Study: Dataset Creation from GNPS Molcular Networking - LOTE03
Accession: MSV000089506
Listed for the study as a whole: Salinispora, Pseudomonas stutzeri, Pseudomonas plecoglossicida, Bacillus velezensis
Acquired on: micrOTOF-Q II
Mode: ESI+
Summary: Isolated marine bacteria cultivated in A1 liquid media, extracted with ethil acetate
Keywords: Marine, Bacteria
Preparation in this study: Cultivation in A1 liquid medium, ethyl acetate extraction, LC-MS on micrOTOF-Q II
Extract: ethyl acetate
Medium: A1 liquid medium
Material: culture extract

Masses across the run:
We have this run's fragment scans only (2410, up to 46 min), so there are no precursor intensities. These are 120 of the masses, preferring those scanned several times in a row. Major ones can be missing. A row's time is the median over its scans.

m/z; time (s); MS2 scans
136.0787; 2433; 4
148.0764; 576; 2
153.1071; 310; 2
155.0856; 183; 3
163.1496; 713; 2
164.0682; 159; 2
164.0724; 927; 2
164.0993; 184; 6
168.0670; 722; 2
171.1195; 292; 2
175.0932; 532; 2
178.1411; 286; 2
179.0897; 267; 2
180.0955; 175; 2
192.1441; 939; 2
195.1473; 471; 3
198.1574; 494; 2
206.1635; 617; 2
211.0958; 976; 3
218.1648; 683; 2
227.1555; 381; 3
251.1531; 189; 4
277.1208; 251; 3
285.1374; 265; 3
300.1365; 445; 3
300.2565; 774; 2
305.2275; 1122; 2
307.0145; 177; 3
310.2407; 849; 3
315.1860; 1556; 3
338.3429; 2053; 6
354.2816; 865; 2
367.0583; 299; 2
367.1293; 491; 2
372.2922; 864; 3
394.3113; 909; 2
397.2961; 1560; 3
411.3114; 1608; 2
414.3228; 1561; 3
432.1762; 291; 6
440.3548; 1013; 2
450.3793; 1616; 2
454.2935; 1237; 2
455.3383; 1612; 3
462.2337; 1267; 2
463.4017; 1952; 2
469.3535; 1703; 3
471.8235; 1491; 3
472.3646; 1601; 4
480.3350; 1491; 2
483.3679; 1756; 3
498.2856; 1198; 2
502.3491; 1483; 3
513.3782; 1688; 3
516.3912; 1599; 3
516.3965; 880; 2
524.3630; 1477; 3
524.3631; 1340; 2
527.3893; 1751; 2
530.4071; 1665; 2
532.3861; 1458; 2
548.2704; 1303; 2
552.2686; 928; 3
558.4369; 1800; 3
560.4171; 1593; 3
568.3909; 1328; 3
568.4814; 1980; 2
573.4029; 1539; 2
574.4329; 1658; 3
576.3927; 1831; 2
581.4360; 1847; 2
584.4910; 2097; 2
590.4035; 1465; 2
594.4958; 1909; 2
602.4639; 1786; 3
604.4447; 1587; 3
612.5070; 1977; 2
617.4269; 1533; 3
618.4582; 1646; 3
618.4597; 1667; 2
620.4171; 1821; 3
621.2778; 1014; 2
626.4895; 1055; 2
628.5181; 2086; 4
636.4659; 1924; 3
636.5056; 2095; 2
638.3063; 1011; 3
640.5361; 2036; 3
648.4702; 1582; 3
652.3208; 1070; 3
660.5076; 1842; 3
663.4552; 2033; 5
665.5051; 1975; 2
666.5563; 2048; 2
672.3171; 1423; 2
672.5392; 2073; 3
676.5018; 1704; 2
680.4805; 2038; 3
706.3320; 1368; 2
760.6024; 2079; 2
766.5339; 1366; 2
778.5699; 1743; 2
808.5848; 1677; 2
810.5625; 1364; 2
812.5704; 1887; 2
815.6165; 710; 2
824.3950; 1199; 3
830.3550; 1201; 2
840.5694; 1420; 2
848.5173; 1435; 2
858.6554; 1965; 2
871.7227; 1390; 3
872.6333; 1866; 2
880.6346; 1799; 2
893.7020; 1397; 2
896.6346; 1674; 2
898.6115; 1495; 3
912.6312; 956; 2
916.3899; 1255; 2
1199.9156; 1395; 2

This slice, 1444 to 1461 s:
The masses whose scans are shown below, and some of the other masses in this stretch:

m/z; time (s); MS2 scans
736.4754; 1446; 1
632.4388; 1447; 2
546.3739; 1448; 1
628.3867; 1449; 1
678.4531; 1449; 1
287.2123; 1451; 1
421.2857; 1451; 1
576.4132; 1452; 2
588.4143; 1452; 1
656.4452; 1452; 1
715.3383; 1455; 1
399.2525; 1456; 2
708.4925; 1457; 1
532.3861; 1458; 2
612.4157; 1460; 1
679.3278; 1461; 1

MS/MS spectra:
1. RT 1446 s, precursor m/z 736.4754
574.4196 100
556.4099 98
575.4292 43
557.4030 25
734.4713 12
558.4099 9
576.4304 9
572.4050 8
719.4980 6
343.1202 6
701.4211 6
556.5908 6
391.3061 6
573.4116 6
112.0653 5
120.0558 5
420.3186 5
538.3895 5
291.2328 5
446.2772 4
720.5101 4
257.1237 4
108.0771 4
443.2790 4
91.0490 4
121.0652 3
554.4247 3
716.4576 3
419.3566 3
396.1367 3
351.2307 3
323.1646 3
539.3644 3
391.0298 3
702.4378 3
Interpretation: Mass differences fit C6H10O5 to 574.4196, C6H12O6 to 556.4099. Formula: undetermined. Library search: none.

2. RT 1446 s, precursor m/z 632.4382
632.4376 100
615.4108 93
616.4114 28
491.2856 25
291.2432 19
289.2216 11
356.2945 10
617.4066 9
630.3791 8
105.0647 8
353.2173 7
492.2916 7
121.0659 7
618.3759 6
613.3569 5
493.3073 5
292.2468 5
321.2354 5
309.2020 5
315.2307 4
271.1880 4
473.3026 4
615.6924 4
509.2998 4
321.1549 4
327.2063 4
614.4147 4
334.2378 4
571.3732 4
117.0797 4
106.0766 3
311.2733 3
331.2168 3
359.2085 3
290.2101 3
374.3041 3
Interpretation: Mass differences fit NH3 to 615.4108. By mass alone: 105.0647 C3H9N2O2+. Candidate ion formulas, none certain: C34H58N5O6+, score 0.17. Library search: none.

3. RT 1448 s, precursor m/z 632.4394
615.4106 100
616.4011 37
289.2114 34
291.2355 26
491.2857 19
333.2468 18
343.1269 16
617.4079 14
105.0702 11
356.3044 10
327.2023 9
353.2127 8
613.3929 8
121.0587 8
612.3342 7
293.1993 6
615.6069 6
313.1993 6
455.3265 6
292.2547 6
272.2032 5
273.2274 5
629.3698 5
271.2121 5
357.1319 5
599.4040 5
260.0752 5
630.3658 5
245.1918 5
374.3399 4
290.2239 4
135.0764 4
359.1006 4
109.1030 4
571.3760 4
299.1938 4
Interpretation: Mass differences fit NH3 to 615.4106. Formula: undetermined. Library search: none.

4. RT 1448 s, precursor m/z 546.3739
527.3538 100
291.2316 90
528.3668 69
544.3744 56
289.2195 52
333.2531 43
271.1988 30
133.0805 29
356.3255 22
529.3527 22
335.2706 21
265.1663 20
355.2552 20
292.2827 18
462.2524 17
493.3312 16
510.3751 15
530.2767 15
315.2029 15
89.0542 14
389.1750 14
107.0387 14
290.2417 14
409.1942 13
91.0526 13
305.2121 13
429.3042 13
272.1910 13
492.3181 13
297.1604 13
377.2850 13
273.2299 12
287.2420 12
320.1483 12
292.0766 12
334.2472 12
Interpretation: Candidate ion formulas, none certain: C31H52N3O3S+, score 0.19. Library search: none.

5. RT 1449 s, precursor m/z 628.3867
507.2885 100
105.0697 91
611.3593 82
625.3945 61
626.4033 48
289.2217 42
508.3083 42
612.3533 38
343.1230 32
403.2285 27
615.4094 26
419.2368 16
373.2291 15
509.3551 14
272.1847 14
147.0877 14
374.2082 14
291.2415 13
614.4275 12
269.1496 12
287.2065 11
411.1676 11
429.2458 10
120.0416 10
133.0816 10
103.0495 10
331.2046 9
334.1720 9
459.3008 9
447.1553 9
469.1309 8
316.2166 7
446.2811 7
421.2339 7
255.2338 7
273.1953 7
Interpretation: Mass differences fit NH3 to 611.3593. Candidate ion formulas, none certain: C36H54NO8+, score 0.19. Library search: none.

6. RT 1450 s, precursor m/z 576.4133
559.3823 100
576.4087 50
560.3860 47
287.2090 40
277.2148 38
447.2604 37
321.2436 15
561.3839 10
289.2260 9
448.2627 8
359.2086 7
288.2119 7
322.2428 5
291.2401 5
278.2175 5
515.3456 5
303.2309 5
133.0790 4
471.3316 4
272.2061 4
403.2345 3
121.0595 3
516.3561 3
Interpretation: Tentative composition C30H58NO9+.
Peak assignments: 277.2148 = C18H29O2+; 303.2309 = C20H31O2+; 359.2086 = C18H31O7+; 447.2604 = C22H39O9+; 559.3823 = C30H55O9+ (loss of NH3); 576.4087 = precursor

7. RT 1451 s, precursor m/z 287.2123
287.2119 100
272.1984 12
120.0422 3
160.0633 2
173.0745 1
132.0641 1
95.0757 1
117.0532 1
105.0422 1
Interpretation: Candidate ion formulas, none certain: C18H27N2O+, score 0.37. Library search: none.

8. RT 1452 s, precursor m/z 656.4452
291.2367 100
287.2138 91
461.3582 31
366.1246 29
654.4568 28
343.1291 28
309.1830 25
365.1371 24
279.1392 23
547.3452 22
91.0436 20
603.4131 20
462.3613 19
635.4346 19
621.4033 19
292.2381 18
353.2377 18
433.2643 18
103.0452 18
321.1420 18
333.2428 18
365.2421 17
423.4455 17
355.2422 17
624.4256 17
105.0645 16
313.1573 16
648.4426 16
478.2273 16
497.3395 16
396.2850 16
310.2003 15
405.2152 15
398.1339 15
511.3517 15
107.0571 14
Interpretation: Mass differences fit H2O + NH3 to 621.4033. By mass alone: 105.0645 C3H9N2O2+. Formula: undetermined. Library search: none.

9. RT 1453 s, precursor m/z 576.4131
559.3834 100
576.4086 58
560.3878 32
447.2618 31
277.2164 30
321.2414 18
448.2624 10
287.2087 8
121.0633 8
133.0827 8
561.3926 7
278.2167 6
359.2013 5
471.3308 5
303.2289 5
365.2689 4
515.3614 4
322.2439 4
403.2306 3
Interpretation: Tentatively Anapoe-X-114, CC(C)(C)CC(C)(C)c1ccc(OCCOCCOCCOCCOCCOCCOCCOCCO)cc1 (C30H54O9, [M+NH4]+). Likely class: Benzene and substituted derivatives.
Candidates for C30H54O9 [M+NH4]+, with the chance of each: Anapoe-X-114, CC(C)(C)CC(C)(C)c1ccc(OCCOCCOCCOCCOCCOCCOCCOCCO)cc1, p=0.63; not listed, p=0.37
Peak assignments: 121.0633 = C8H9O+; 277.2164 = C18H29O2+; 303.2289 = C20H31O2+; 447.2618 = C22H39O9+; 471.3308 = C26H47O7+; 515.3614 = C28H51O8+ (loss of C2H7NO); 559.3834 = C30H55O9+ (loss of NH3); 576.4086 = precursor

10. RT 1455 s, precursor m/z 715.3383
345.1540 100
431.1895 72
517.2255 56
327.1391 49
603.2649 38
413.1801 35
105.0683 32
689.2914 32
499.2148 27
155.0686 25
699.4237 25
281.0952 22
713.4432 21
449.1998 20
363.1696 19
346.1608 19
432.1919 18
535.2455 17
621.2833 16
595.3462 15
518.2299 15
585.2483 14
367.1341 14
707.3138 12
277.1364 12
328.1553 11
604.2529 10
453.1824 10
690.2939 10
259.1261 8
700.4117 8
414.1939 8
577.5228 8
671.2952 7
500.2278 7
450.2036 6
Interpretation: Candidate ion formulas, none certain: C38H51O13+, score 0.14. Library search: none.

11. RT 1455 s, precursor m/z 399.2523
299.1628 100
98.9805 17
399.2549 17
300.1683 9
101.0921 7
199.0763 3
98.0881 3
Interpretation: [M+H]+ of C18H39O7P: Tri(butoxyethyl)phosphate, CCCCOCCOP(=O)(OCCOCCCC)OCCOCCCC, or an isomer much like it. Likely class: Organic phosphoric acids and derivatives.
Candidates for C18H39O7P [M+H]+, with the chance of each: Tri(butoxyethyl)phosphate, CCCCOCCOP(=O)(OCCOCCCC)OCCOCCCC, p=0.66; tris[1-(2-methylpropoxy)ethyl] phosphate, CC(C)COC(C)OP(=O)(OC(C)OCC(C)C)OC(C)OCC(C)C, p=0.09; not listed, p=0.25
Peak assignments: 299.1628 = C12H28O6P+; 399.2549 = precursor

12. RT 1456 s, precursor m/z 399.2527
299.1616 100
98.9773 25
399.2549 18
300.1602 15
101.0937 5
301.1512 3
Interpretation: Tentatively Tri(butoxyethyl)phosphate, CCCCOCCOP(=O)(OCCOCCCC)OCCOCCCC or a related isomer (C18H39O7P, [M+H]+).
Candidates for C18H39O7P [M+H]+, with the chance of each: Tri(butoxyethyl)phosphate, CCCCOCCOP(=O)(OCCOCCCC)OCCOCCCC, p=0.43; not listed, p=0.57
Peak assignments: 299.1616 = C12H28O6P+; 399.2549 = precursor

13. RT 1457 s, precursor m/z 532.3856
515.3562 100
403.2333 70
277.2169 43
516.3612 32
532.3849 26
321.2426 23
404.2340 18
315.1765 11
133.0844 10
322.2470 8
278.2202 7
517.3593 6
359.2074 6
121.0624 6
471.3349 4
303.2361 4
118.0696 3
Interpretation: Tentatively CC(C)(C)CC(C)(C)c1ccc(OCCOCCOCCOCCOCCOCCOCCO)cc1 (C28H50O8, [M+NH4]+). Likely class: Benzene and substituted derivatives.
Candidates for C28H50O8 [M+NH4]+, with the chance of each: CC(C)(C)CC(C)(C)c1ccc(OCCOCCOCCOCCOCCOCCOCCO)cc1, p=0.63; CCCCCC(C)(C)c1ccc(OCCOCCOCCOCCOCCOCCOCCO)cc1, p=0.03; not listed, p=0.34
Peak assignments: 277.2169 = C18H29O2+; 359.2074 = C18H31O7+; 403.2333 = C20H35O8+; 471.3349 = C26H47O7+ (loss of C2H7NO); 515.3562 = C28H51O8+ (loss of NH3); 532.3849 = precursor

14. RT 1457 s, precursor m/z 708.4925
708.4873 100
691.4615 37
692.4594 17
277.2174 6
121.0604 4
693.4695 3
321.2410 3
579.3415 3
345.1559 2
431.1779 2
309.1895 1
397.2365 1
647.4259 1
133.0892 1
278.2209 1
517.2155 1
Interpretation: Tentative composition C36H70NO12+.
Peak assignments: 277.2174 = C18H29O2+; 309.1895 = C14H29O7+; 321.2410 = C20H33O3+; 345.1559 = C16H25O8+; 579.3415 = C28H51O12+; 691.4615 = C36H67O12+ (loss of NH3); 692.4594 = C35H66NO12+ (loss of CH4); 708.4873 = precursor

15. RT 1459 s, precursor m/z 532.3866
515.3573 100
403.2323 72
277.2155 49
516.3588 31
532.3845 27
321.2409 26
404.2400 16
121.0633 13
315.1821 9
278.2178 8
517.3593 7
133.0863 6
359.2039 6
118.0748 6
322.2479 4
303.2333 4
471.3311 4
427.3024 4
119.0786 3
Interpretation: Tentatively CC(C)(C)CC(C)(C)c1ccc(OCCOCCOCCOCCOCCOCCOCCO)cc1 (C28H50O8, [M+NH4]+). Likely class: Benzene and substituted derivatives.
Candidates for C28H50O8 [M+NH4]+, with the chance of each: CC(C)(C)CC(C)(C)c1ccc(OCCOCCOCCOCCOCCOCCOCCO)cc1, p=0.63; CCCCCC(C)(C)c1ccc(OCCOCCOCCOCCOCCOCCOCCO)cc1, p=0.03; not listed, p=0.34
Peak assignments: 121.0633 = C8H9O+; 277.2155 = C18H29O2+; 315.1821 = C16H27O6+; 359.2039 = C18H31O7+; 403.2323 = C20H35O8+; 515.3573 = C28H51O8+ (loss of NH3); 532.3845 = precursor

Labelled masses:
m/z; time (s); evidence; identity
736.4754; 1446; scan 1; unknown
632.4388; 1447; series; probably an ethoxylated polymer, one of a series 44.026 Da apart in neutral mass
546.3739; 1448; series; probably an ethoxylated polymer, one of a series 44.026 Da apart in neutral mass
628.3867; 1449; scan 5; unknown
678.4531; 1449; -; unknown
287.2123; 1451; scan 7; unknown
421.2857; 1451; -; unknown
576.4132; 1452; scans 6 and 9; tentatively Anapoe-X-114, C30H54O9 [M+NH4]+, usually a lab contaminant
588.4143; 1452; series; probably an ethoxylated polymer, one of a series 44.026 Da apart in neutral mass
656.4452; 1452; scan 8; unknown
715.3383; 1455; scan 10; unknown
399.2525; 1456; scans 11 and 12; Tri(butoxyethyl)phosphate or an isomer, C18H39O7P [M+H]+, usually a lab contaminant
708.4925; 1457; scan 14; tentatively C36H70NO12+
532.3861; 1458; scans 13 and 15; tentatively CC(C)(C)CC(C)(C)c1ccc(OCCOCCOCCOCCOCCOCCOCCO)cc1, C28H50O8 [M+NH4]+, usually a lab contaminant
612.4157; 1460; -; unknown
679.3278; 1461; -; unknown